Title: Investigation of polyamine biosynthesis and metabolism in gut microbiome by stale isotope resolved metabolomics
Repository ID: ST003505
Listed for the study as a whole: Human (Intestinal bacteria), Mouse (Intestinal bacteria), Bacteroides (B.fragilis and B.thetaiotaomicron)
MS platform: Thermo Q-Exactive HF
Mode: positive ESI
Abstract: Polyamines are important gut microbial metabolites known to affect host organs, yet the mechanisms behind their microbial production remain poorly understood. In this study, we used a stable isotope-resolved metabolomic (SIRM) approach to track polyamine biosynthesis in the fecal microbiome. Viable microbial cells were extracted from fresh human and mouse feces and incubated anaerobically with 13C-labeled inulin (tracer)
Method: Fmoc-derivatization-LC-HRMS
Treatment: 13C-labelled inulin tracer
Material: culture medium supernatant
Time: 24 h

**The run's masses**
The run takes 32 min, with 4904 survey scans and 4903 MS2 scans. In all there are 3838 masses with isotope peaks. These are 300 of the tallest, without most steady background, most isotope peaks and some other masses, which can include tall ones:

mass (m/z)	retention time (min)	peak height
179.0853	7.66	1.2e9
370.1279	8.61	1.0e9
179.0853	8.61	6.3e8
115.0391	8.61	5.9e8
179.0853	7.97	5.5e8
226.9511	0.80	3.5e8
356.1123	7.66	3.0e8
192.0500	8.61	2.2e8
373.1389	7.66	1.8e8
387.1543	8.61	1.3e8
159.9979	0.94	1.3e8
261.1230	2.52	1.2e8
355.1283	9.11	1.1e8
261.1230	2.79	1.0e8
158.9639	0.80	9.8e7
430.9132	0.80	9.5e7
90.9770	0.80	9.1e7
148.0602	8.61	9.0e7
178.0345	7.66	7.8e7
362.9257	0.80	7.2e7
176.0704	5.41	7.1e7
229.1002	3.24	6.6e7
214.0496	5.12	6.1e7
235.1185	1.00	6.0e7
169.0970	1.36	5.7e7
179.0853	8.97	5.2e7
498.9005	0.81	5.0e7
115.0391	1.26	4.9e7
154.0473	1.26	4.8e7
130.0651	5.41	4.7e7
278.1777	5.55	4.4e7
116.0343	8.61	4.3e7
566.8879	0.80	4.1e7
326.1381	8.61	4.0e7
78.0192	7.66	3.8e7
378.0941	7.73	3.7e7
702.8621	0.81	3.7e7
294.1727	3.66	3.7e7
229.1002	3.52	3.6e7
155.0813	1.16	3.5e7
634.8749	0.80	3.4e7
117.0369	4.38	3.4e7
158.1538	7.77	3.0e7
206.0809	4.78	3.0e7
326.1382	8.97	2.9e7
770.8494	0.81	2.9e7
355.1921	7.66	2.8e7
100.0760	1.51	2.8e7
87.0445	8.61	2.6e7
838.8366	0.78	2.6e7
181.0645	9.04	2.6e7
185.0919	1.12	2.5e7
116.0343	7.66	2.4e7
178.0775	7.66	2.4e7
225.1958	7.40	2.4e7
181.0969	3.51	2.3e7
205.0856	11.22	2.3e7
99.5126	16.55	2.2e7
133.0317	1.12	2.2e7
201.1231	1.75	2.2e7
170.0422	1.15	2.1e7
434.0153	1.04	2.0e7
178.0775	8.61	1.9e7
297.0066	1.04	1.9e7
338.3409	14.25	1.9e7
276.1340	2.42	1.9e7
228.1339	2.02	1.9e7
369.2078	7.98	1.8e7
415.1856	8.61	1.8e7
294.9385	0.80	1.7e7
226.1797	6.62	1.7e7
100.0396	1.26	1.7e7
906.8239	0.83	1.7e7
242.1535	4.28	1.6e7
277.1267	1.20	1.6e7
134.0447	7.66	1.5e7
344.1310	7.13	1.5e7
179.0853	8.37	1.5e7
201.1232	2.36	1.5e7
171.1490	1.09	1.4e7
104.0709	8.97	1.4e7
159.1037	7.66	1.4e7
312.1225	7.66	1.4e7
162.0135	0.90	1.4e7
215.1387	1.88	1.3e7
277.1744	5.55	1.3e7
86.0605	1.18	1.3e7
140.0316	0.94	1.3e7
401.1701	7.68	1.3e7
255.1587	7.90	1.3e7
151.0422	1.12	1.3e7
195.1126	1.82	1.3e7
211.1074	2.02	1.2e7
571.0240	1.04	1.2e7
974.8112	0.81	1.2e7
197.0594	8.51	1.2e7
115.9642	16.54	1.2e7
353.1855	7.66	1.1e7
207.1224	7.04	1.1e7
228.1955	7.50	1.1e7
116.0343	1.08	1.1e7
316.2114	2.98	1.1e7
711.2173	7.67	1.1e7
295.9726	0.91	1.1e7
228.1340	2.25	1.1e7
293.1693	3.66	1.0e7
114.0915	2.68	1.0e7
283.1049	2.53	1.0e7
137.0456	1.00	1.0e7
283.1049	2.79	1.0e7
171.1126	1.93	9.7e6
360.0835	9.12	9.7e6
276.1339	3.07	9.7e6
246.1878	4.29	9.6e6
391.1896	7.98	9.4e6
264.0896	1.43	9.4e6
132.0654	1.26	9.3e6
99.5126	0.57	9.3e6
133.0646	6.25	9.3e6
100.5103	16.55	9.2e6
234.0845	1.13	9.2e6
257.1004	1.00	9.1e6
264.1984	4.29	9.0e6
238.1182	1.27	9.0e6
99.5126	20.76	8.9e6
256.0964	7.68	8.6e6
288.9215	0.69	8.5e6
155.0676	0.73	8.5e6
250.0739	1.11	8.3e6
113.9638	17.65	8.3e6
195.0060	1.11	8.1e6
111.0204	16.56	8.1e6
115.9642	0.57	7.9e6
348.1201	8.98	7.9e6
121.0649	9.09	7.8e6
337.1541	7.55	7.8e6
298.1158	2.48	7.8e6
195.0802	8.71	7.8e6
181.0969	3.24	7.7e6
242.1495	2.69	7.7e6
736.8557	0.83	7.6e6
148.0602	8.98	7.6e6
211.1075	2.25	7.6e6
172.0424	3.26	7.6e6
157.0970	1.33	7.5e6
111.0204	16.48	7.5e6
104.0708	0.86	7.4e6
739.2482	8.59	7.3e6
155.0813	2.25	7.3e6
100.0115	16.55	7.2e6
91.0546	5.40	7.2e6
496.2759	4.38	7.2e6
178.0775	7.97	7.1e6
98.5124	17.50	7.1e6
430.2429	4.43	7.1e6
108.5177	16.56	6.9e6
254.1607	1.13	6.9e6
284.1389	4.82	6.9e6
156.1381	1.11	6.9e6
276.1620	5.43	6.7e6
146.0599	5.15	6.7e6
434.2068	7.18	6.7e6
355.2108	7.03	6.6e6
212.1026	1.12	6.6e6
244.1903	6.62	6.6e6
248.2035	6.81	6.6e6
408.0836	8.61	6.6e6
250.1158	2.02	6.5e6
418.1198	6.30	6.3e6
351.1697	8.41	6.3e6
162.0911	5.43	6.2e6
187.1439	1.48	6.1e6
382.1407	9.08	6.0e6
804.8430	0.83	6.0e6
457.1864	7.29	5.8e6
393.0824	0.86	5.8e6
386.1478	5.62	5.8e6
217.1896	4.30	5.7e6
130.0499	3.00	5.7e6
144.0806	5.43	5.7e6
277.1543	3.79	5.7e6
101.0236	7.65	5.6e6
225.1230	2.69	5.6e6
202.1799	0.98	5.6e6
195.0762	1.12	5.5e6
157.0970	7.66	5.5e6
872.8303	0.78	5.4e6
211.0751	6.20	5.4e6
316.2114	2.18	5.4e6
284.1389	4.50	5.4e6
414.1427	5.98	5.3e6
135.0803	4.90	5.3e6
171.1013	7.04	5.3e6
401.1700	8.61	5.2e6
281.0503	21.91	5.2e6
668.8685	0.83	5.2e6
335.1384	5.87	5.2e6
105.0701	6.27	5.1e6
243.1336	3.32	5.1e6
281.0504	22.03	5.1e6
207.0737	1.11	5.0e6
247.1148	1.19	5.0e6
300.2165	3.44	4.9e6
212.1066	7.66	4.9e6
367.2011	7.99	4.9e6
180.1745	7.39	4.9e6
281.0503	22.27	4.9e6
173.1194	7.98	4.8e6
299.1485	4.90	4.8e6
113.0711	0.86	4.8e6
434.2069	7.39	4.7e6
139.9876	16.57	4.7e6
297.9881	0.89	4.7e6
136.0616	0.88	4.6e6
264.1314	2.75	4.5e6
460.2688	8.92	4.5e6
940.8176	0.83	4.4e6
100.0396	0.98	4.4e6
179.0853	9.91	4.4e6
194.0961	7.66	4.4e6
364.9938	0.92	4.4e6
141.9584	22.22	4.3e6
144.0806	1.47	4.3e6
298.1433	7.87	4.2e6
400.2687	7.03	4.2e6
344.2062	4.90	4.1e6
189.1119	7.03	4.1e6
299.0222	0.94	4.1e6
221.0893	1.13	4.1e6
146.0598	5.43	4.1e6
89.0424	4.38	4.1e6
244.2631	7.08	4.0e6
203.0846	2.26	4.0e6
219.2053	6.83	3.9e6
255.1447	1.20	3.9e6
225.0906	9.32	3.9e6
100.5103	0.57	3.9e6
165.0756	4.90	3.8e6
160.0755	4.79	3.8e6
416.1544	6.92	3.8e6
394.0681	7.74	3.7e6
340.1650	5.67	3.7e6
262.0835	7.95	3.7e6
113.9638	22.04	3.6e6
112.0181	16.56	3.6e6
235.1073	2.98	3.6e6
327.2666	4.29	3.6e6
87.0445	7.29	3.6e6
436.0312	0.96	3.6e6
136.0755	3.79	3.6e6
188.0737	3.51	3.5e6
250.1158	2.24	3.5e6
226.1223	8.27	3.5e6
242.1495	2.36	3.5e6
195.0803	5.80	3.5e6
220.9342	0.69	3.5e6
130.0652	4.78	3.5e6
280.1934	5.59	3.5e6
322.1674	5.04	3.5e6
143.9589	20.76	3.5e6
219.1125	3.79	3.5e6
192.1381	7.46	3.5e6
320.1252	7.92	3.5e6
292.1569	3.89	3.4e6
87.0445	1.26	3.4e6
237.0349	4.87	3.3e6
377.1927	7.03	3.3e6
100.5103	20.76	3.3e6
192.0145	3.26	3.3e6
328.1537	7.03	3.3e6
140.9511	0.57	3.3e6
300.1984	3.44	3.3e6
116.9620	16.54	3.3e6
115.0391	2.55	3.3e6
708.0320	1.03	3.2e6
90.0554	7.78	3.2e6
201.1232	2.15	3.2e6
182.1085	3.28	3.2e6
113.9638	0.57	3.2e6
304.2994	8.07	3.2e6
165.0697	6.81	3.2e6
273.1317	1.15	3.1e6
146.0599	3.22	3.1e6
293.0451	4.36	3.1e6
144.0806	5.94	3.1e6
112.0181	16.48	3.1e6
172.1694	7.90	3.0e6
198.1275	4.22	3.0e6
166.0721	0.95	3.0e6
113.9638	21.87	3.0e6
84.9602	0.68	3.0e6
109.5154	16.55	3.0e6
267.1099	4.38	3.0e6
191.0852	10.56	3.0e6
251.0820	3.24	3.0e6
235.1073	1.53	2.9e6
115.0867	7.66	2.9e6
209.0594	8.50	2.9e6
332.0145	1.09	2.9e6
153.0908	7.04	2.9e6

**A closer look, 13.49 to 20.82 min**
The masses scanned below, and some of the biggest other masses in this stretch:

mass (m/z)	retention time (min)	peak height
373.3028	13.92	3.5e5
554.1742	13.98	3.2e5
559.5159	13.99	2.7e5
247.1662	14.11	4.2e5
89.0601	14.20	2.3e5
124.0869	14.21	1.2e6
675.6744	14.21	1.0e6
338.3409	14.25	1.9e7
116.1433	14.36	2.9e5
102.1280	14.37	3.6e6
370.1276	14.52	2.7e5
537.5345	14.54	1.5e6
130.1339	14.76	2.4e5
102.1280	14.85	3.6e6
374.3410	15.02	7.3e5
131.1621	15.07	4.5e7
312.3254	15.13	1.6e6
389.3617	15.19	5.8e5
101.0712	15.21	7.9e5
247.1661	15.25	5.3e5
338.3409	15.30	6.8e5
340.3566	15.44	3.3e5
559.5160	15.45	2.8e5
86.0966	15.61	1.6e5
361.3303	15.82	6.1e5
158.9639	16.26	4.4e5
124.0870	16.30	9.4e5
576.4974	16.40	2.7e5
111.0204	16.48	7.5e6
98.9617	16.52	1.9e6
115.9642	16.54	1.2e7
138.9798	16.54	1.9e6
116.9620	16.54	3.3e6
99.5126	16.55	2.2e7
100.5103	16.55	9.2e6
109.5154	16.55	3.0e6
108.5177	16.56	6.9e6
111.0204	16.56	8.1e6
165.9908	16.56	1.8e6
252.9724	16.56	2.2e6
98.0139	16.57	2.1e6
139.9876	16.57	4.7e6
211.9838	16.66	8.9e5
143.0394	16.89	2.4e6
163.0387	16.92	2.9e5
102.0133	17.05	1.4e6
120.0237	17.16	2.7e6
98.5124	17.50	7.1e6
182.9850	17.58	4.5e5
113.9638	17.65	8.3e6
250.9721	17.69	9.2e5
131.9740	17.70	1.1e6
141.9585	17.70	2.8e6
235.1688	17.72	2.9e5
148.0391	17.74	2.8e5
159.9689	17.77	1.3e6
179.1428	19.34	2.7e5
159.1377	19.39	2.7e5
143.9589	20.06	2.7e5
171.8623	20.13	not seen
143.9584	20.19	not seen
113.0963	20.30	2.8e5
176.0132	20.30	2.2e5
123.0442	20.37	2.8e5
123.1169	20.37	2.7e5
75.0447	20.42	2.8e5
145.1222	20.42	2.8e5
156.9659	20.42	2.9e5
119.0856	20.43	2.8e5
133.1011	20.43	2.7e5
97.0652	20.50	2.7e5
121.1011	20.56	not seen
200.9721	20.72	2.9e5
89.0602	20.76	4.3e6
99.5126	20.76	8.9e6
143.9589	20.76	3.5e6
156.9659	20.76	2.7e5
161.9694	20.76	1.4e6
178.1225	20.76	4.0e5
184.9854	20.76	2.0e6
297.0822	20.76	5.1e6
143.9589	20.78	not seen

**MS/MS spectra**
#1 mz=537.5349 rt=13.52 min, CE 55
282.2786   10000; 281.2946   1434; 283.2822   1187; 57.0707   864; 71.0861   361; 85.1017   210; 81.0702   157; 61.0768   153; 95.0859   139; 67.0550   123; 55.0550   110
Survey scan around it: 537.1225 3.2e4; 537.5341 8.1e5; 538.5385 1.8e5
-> [M+H]+ of C34H68N2O2; a weak lead is N-[2-(hexadecanoylamino)ethyl]hexadecanamide, CCCCCCCCCCCCCCCC(=O)NCCNC(=O)CCCCCCCCCCCCCCC or something close to it. Estimated probability 0.51.
Annotated peaks: 57.0707 = C4H9+; 281.2946 = C18H37N2+; 282.2786 = C18H36NO+

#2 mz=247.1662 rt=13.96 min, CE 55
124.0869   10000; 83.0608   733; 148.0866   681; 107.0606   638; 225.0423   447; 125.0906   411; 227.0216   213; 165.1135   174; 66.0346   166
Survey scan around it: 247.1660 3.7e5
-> Best ion formula, uncertain: C12H19N6+. Estimated probability 0.74.
Annotated peaks: 83.0608 = C4H7N2+; 107.0606 = C6H7N2+; 124.0869 = C6H10N3+; 148.0866 = C8H10N3+ (C4H9N3 lost)

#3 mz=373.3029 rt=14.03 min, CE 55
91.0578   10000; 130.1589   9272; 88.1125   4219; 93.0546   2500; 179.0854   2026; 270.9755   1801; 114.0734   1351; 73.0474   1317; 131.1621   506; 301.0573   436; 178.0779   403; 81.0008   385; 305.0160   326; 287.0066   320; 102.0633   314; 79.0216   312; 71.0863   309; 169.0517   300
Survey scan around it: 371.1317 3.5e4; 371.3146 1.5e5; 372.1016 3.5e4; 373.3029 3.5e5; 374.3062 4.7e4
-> By mass alone: 130.1589 C8H20N+, 93.0546 C3H9O3+, 88.1125 C5H14N+.

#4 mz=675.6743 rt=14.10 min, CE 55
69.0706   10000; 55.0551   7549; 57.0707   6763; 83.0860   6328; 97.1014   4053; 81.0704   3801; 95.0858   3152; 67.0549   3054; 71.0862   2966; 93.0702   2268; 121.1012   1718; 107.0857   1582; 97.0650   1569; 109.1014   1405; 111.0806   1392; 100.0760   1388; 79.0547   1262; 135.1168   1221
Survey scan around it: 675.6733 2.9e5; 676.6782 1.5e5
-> The ion is C44H87N2O2+. Estimated probability 1.00.
Annotated peaks: 55.0551 = C4H7+; 57.0707 = C4H9+; 67.0549 = C5H7+; 69.0706 = C5H9+; 71.0862 = C5H11+; 79.0547 = C6H7+; 81.0704 = C6H9+; 83.0860 = C6H11+; 93.0702 = C7H9+; 95.0858 = C7H11+; 97.0650 = C6H9O+; 97.1014 = C7H13+; 100.0760 = C5H10NO+; 107.0857 = C8H11+; 109.1014 = C8H13+; 111.0806 = C7H11O+; 121.1012 = C9H13+; 135.1168 = C10H15+

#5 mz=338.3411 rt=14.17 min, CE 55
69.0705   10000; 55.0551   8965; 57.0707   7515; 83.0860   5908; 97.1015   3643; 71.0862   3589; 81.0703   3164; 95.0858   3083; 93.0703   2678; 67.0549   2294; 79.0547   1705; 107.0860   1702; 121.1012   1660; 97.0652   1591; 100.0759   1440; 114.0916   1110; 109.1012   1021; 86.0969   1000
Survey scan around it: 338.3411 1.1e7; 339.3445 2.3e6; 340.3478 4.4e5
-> A weak lead: FA 22:1 amide, C22H43NO, [M+H]+. Estimated probability 0.50.
Annotated peaks: 55.0551 = C4H7+; 57.0707 = C4H9+; 67.0549 = C5H7+; 69.0705 = C5H9+; 71.0862 = C5H11+; 79.0547 = C6H7+; 81.0703 = C6H9+; 83.0860 = C6H11+; 86.0969 = C5H12N+; 93.0703 = C7H9+; 95.0858 = C7H11+; 97.0652 = C6H9O+; 97.1015 = C7H13+; 100.0759 = C5H10NO+; 107.0860 = C8H11+; 109.1012 = C8H13+; 114.0916 = C6H12NO+; 121.1012 = C9H13+

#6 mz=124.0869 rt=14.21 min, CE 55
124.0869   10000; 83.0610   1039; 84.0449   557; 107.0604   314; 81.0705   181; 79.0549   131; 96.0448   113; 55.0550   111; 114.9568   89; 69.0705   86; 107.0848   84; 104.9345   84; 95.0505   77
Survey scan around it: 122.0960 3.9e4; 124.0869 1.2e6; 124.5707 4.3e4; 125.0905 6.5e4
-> The ion is C6H10N3+. Estimated probability 1.00. Likely class: Diazines.
Annotated peaks: 55.0550 = C4H7+ (C2H3N3 lost); 69.0705 = C5H9+ (CHN3 lost); 83.0610 = C4H7N2+ (C2H3N lost); 107.0604 = C6H7N2+ (NH3 lost); 124.0869 = C6H10N3+ precursor

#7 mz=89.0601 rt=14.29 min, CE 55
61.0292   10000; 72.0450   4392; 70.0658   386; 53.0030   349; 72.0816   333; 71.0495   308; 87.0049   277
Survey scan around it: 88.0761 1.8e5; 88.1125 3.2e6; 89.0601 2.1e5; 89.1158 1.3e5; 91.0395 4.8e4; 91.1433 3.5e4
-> Ion C4H9O2+, likely [M+H]+ of C4H8O2; structure open. Estimated probability 0.81.
Annotated peaks: 61.0292 = C2H5O2+ (C2H4 lost)
Structure candidates for C4H8O2 [M+H]+, most likely first: Ethyl acetate, CCOC(C)=O (0.36); 4-Hydroxy-2-butanone, CC(=O)CCO (0.06); Acetoin, CC(=O)C(C)O (0.04); not listed (0.54)

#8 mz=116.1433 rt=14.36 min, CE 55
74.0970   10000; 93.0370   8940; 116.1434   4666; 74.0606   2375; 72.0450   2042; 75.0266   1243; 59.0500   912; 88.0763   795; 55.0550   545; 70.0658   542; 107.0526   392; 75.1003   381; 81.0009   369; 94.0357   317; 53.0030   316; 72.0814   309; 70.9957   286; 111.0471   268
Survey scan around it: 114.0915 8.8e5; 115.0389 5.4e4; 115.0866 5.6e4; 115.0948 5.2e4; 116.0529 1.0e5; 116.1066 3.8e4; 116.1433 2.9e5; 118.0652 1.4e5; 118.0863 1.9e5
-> Ion C7H18N+, likely [M+H]+ of C7H17N; structure open.

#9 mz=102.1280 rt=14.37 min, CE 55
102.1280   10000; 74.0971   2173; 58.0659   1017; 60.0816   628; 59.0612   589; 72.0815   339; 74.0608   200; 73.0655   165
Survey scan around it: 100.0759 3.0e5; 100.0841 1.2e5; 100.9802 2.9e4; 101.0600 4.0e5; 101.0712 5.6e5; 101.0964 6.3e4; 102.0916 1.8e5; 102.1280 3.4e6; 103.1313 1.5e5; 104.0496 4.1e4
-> The ion is C6H16N+. May be an in-source fragment. Estimated probability 1.00.
Annotated peaks: 58.0659 = C3H8N+ (C3H8 lost); 60.0816 = C3H10N+ (C3H6 lost); 72.0815 = C4H10N+ (C2H6 lost); 74.0971 = C4H12N+ (C2H4 lost); 102.1280 = C6H16N+ precursor

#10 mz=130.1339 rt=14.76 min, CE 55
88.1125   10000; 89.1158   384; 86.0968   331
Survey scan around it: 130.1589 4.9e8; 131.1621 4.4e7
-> The ion is C6H16N3+. Estimated probability 0.96.
Annotated peaks: 88.1125 = C5H14N+ (CH2N2 lost)

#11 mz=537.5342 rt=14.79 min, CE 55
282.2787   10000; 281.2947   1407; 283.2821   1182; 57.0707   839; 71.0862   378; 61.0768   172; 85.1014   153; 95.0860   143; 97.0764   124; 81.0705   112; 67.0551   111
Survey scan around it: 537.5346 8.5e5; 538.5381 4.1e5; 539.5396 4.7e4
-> [M+H]+ of C34H68N2O2; a weak lead is N-[2-(hexadecanoylamino)ethyl]hexadecanamide, CCCCCCCCCCCCCCCC(=O)NCCNC(=O)CCCCCCCCCCCCCCC or something close to it. Estimated probability 0.51.
Annotated peaks: 57.0707 = C4H9+; 281.2947 = C18H37N2+; 282.2787 = C18H36NO+

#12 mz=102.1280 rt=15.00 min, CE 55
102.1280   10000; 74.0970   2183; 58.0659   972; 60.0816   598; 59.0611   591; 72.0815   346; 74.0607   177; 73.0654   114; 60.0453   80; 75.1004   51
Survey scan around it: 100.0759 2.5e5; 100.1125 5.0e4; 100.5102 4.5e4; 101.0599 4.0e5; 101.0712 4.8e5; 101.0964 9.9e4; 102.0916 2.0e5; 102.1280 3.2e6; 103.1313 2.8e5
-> Likely Triethylamine, CCN(CC)CC (C6H15N, [M+H]+). Estimated probability 0.80.
Annotated peaks: 58.0659 = C3H8N+ (C3H8 lost); 60.0816 = C3H10N+ (C3H6 lost); 72.0815 = C4H10N+ (C2H6 lost); 74.0970 = C4H12N+ (C2H4 lost); 102.1280 = C6H16N+ precursor
Structure candidates for C6H15N [M+H]+, most likely first: Triethylamine, CCN(CC)CC (0.80); not listed (0.20)

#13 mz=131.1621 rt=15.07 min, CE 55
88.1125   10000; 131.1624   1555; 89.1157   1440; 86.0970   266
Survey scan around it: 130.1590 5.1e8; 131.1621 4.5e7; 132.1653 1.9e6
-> The ion is C8H20N+. The selected precursor is its M+1 isotope peak. Estimated probability 0.98.

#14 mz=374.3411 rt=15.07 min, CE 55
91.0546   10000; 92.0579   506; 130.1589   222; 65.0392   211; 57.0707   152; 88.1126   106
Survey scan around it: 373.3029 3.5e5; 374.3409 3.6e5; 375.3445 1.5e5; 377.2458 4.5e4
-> The ion is C25H44NO+. Estimated probability 1.00.
Annotated peaks: 91.0546 = C7H7+

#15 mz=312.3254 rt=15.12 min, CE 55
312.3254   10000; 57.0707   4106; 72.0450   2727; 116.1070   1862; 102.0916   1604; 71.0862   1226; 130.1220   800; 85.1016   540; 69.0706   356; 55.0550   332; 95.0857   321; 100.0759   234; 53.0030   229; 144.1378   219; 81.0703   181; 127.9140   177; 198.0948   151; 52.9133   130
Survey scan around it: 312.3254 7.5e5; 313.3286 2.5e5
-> [M+H]+ of C20H41NO; probably N,N-dimethyloctadecanamide, CCCCCCCCCCCCCCCCCC(=O)N(C)C or a near isomer. Estimated probability 0.71.
Annotated peaks: 55.0550 = C4H7+; 57.0707 = C4H9+; 69.0706 = C5H9+; 71.0862 = C5H11+; 72.0450 = C3H6NO+; 81.0703 = C6H9+; 85.1016 = C6H13+; 95.0857 = C7H11+; 100.0759 = C5H10NO+; 102.0916 = C5H12NO+; 116.1070 = C6H14NO+; 130.1220 = C7H16NO+; 144.1378 = C8H18NO+; 312.3254 = C20H42NO+ precursor

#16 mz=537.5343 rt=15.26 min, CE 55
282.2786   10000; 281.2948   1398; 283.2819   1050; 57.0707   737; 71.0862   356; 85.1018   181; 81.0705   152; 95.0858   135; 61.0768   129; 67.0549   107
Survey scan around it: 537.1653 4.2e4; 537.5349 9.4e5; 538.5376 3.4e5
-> The ion is C34H69N2O2+. Estimated probability 1.00.
Annotated peaks: 57.0707 = C4H9+; 281.2948 = C18H37N2+; 282.2786 = C18H36NO+

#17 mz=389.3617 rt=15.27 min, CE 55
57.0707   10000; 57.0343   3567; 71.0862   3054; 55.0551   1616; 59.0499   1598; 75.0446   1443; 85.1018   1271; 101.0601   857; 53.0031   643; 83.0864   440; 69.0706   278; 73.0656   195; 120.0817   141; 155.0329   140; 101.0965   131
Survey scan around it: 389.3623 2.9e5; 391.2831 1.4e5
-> Ion C23H49O4+, likely [M+H]+ of C23H48O4; structure open. Estimated probability 0.98.
Annotated peaks: 53.0031 = C3HO+; 55.0551 = C4H7+; 57.0343 = C3H5O+; 57.0707 = C4H9+; 59.0499 = C3H7O+; 71.0862 = C5H11+; 75.0446 = C3H7O2+; 83.0864 = C6H11+; 85.1018 = C6H13+; 101.0601 = C5H9O2+
Structure candidates for C23H48O4 [M+H]+, most likely first: CCCCCCCCCCCCCCCCCCOCC(O)COCCO (in silico) (0.08); 3-(2-octadecoxyethoxy)propane-1,2-diol, CCCCCCCCCCCCCCCCCCOCCOCC(O)CO (0.06); CC(C)CCCCCCCCCCCCCCCOCC(O)COCCO (in silico) (0.04); not listed (0.82)

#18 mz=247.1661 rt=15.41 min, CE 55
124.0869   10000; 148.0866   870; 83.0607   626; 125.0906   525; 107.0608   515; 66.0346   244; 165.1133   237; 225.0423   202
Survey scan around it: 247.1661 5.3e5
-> Best ion formula, uncertain: C12H19N6+. Estimated probability 0.74.
Annotated peaks: 83.0607 = C4H7N2+; 107.0608 = C6H7N2+; 124.0869 = C6H10N3+; 148.0866 = C8H10N3+ (C4H9N3 lost)

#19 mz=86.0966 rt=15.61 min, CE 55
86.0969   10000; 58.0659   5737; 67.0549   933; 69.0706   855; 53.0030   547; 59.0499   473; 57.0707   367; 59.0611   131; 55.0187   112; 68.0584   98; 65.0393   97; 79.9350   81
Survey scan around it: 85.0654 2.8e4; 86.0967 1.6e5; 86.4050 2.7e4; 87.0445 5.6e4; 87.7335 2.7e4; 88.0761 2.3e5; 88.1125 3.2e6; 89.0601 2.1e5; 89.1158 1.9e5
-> The ion is C5H12N+. May be an in-source fragment. Estimated probability 0.94.
Annotated peaks: 57.0707 = C4H9+ (CH3N lost); 58.0659 = C3H8N+ (C2H4 lost); 69.0706 = C5H9+ (NH3 lost); 86.0969 = C5H12N+ precursor

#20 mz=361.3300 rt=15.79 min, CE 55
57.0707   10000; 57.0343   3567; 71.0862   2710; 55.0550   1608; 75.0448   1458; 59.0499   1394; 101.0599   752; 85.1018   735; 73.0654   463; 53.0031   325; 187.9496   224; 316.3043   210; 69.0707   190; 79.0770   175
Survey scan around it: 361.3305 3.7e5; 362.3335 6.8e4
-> Ion C21H45O4+, likely [M+H]+ of C21H44O4; structure open. Estimated probability 0.98.
Annotated peaks: 55.0550 = C4H7+; 57.0343 = C3H5O+; 57.0707 = C4H9+; 59.0499 = C3H7O+; 71.0862 = C5H11+; 73.0654 = C4H9O+; 75.0448 = C3H7O2+; 85.1018 = C6H13+; 101.0599 = C5H9O2+
Structure candidates for C21H44O4 [M+H]+, most likely first: 1-hexadecoxy-3-(2-hydroxyethoxy)propan-2-ol, CCCCCCCCCCCCCCCCOCC(O)COCCO (0.44); 3-(2-hexadecoxyethoxy)propane-1,2-diol, CCCCCCCCCCCCCCCCOCCOCC(O)CO (0.06); CCCCCCCCCCCCCCCCOCC(CO)OCCO (in silico) (0.03); not listed (0.47)

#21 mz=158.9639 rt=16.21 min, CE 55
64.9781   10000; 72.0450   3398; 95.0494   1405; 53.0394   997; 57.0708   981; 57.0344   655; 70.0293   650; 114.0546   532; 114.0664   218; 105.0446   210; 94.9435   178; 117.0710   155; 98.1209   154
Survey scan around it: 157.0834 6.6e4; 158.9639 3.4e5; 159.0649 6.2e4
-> Not annotated.

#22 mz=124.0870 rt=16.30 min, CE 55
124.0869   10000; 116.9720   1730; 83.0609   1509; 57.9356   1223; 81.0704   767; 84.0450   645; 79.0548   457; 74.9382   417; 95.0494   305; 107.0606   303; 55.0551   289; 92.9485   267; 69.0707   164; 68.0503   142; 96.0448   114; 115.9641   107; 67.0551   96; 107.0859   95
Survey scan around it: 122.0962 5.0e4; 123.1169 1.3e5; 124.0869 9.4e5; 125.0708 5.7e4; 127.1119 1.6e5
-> The ion is C6H10N3+. This scan alone may not settle the call.

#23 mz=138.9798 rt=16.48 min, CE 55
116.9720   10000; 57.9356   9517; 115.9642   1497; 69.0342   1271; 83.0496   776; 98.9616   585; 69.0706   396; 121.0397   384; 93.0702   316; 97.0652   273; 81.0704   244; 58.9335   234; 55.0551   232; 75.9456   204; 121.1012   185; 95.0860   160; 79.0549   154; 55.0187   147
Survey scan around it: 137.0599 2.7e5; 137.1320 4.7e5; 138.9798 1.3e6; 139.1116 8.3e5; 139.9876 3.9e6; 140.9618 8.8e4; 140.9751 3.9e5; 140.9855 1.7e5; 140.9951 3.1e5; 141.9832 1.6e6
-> Reads as inorganic or metal-containing ion. Estimated probability 0.80.

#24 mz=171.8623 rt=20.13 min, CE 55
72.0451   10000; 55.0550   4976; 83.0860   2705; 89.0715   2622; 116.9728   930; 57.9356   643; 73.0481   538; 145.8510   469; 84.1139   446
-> Not annotated.

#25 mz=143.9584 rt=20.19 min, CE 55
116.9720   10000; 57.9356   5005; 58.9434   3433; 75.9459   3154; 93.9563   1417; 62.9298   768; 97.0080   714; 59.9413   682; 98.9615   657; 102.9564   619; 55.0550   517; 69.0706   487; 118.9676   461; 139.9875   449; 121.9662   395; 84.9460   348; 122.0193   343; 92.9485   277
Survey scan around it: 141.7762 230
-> Reads as inorganic or metal-containing ion. Estimated probability 0.80.

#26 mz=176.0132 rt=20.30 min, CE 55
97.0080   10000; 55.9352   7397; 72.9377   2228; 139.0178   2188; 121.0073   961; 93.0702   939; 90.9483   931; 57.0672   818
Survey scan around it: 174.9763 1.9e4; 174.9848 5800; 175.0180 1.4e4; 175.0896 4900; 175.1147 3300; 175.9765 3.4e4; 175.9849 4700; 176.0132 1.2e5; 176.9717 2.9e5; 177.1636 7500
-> Likely iron adduct ion: FeC5H12O3+. This scan alone may not settle the call. Estimated probability 0.78.

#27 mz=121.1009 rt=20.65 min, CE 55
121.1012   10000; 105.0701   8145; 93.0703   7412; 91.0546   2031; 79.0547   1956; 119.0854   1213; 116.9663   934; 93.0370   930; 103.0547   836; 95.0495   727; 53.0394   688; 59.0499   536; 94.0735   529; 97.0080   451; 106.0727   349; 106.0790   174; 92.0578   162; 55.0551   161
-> The ion is C9H13+. Estimated probability 1.00.
Annotated peaks: 53.0394 = C4H5+ (C5H8 lost); 79.0547 = C6H7+ (C3H6 lost); 91.0546 = C7H7+ (C2H6 lost); 93.0703 = C7H9+ (C2H4 lost); 105.0701 = C8H9+ (CH4 lost); 121.1012 = C9H13+ precursor

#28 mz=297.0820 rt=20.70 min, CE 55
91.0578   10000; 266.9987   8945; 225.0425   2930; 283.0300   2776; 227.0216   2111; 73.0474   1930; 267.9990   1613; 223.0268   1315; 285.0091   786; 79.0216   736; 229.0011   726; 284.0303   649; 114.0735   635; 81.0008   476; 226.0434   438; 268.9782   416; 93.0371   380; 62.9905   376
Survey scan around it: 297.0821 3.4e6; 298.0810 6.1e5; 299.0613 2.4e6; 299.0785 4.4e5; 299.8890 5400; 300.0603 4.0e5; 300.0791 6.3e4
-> Reads as siloxane background ion. Estimated probability 0.95.

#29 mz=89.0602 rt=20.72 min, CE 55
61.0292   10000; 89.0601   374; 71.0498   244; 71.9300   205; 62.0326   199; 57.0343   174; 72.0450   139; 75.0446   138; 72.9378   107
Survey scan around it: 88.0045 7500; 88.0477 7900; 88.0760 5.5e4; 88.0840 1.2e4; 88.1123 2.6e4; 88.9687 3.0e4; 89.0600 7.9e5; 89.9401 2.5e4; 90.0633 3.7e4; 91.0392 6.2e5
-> Ion C4H9O2+, likely [M+H]+ of C4H8O2; structure open. Estimated probability 0.76.
Annotated peaks: 61.0292 = C2H5O2+ (C2H4 lost); 89.0601 = C4H9O2+ precursor
Structure candidates for C4H8O2 [M+H]+, most likely first: Ethyl acetate, CCOC(C)=O (0.41); 2-methoxy-3-methyloxirane, COC1OC1C (0.05); 2-methyloxetan-2-ol, CC1(O)CCO1 (0.04); not listed (0.50)

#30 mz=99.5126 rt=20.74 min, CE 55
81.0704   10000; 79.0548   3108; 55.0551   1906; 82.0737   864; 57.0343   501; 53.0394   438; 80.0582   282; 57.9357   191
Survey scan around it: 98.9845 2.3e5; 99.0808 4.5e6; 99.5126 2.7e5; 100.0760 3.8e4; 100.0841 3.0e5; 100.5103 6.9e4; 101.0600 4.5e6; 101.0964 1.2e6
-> Unknown. The spectrum may be mixed.

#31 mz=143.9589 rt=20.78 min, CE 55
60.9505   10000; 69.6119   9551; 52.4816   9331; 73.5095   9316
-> Reads as inorganic or metal-containing ion. This scan alone may not settle the call. Estimated probability 0.64.

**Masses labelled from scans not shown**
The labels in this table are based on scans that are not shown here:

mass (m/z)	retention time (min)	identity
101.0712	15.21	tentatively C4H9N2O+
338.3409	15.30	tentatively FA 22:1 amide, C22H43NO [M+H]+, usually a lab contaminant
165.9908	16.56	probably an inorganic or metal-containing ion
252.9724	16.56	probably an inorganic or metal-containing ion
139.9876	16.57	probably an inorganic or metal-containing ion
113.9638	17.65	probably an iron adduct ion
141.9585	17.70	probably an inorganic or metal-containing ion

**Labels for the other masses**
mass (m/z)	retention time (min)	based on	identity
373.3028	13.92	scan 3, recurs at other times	not assigned (perhaps background, or a peak's tail)
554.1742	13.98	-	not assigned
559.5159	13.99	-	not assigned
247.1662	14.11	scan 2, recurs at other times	tentatively C12H19N6+ (perhaps background, or a peak's tail)
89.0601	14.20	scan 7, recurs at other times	probably C4H8O2 [M+H]+ (perhaps background, or a peak's tail)
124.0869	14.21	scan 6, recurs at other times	C6H10N3+ (perhaps background, or a peak's tail)
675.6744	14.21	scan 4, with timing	probably [2M+H]+ of the molecule that gives 338.3409 (tentatively FA 22:1 amide), usually a lab contaminant
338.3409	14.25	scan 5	tentatively FA 22:1 amide, C22H43NO [M+H]+, usually a lab contaminant
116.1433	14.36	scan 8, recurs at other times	probably C7H17N [M+H]+ (perhaps background, or a peak's tail)
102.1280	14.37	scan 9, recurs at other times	C6H16N+ (perhaps background, or a peak's tail)
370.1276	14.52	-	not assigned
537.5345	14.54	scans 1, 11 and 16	tentatively N-[2-(hexadecanoylamino)ethyl]hexadecanamide or an isomer, C34H68N2O2 [M+H]+, usually a lab contaminant
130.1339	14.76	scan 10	C6H16N3+
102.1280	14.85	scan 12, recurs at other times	likely Triethylamine, C6H15N [M+H]+, usually a lab contaminant (perhaps background, or a peak's tail)
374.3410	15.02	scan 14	C25H44NO+
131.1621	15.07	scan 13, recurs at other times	perhaps an isotope peak of C8H20N+ (perhaps background, or a peak's tail)
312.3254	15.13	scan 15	likely N,N-dimethyloctadecanamide or an isomer, C20H41NO [M+H]+, usually a lab contaminant
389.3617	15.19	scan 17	probably C23H48O4 [M+H]+
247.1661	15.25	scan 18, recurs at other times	tentatively C12H19N6+ (perhaps background, or a peak's tail)
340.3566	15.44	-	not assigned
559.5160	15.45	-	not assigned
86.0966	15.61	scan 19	probably C5H12N+
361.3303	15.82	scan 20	probably C21H44O4 [M+H]+
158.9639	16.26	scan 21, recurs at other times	not assigned (perhaps background, or a peak's tail)
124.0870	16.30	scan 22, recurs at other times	probably C6H10N3+ (perhaps background, or a peak's tail)
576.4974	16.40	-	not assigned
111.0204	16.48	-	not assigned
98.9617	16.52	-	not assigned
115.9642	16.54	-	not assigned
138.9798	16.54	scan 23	probably an inorganic or metal-containing ion
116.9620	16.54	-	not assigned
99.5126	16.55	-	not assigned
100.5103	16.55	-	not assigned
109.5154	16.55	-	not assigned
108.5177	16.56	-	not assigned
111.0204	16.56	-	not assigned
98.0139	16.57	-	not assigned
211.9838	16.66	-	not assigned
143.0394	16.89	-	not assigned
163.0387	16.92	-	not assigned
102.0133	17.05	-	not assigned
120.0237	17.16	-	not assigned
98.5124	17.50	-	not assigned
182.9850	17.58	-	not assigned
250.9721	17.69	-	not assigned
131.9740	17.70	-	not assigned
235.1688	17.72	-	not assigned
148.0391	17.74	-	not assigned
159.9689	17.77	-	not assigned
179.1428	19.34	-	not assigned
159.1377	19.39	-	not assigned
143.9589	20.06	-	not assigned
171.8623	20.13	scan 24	not assigned
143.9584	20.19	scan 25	probably an inorganic or metal-containing ion (not in the survey scan, so doubtful)
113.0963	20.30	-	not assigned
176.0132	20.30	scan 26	probably an iron adduct ion
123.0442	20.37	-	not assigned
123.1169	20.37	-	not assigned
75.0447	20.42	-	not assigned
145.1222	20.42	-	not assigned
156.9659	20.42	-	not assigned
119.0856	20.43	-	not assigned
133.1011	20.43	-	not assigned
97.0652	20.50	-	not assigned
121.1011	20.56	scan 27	C9H13+ (not in the survey scan, so doubtful)
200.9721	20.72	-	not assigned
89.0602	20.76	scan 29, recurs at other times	probably C4H8O2 [M+H]+ (perhaps background, or a peak's tail)
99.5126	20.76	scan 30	not assigned
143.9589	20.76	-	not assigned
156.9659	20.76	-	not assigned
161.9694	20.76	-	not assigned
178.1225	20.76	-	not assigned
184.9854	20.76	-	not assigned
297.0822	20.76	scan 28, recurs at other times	probably a siloxane background ion (perhaps background, or a peak's tail)
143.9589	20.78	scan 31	probably an inorganic or metal-containing ion (not in the survey scan, so doubtful)

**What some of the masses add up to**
- At 14.25 min, 2 masses probably come from one molecule, tentatively FA 22:1 amide (C22H43NO), usually a lab contaminant: 338.3409 [M+H]+ and 675.6744 [2M+H]+.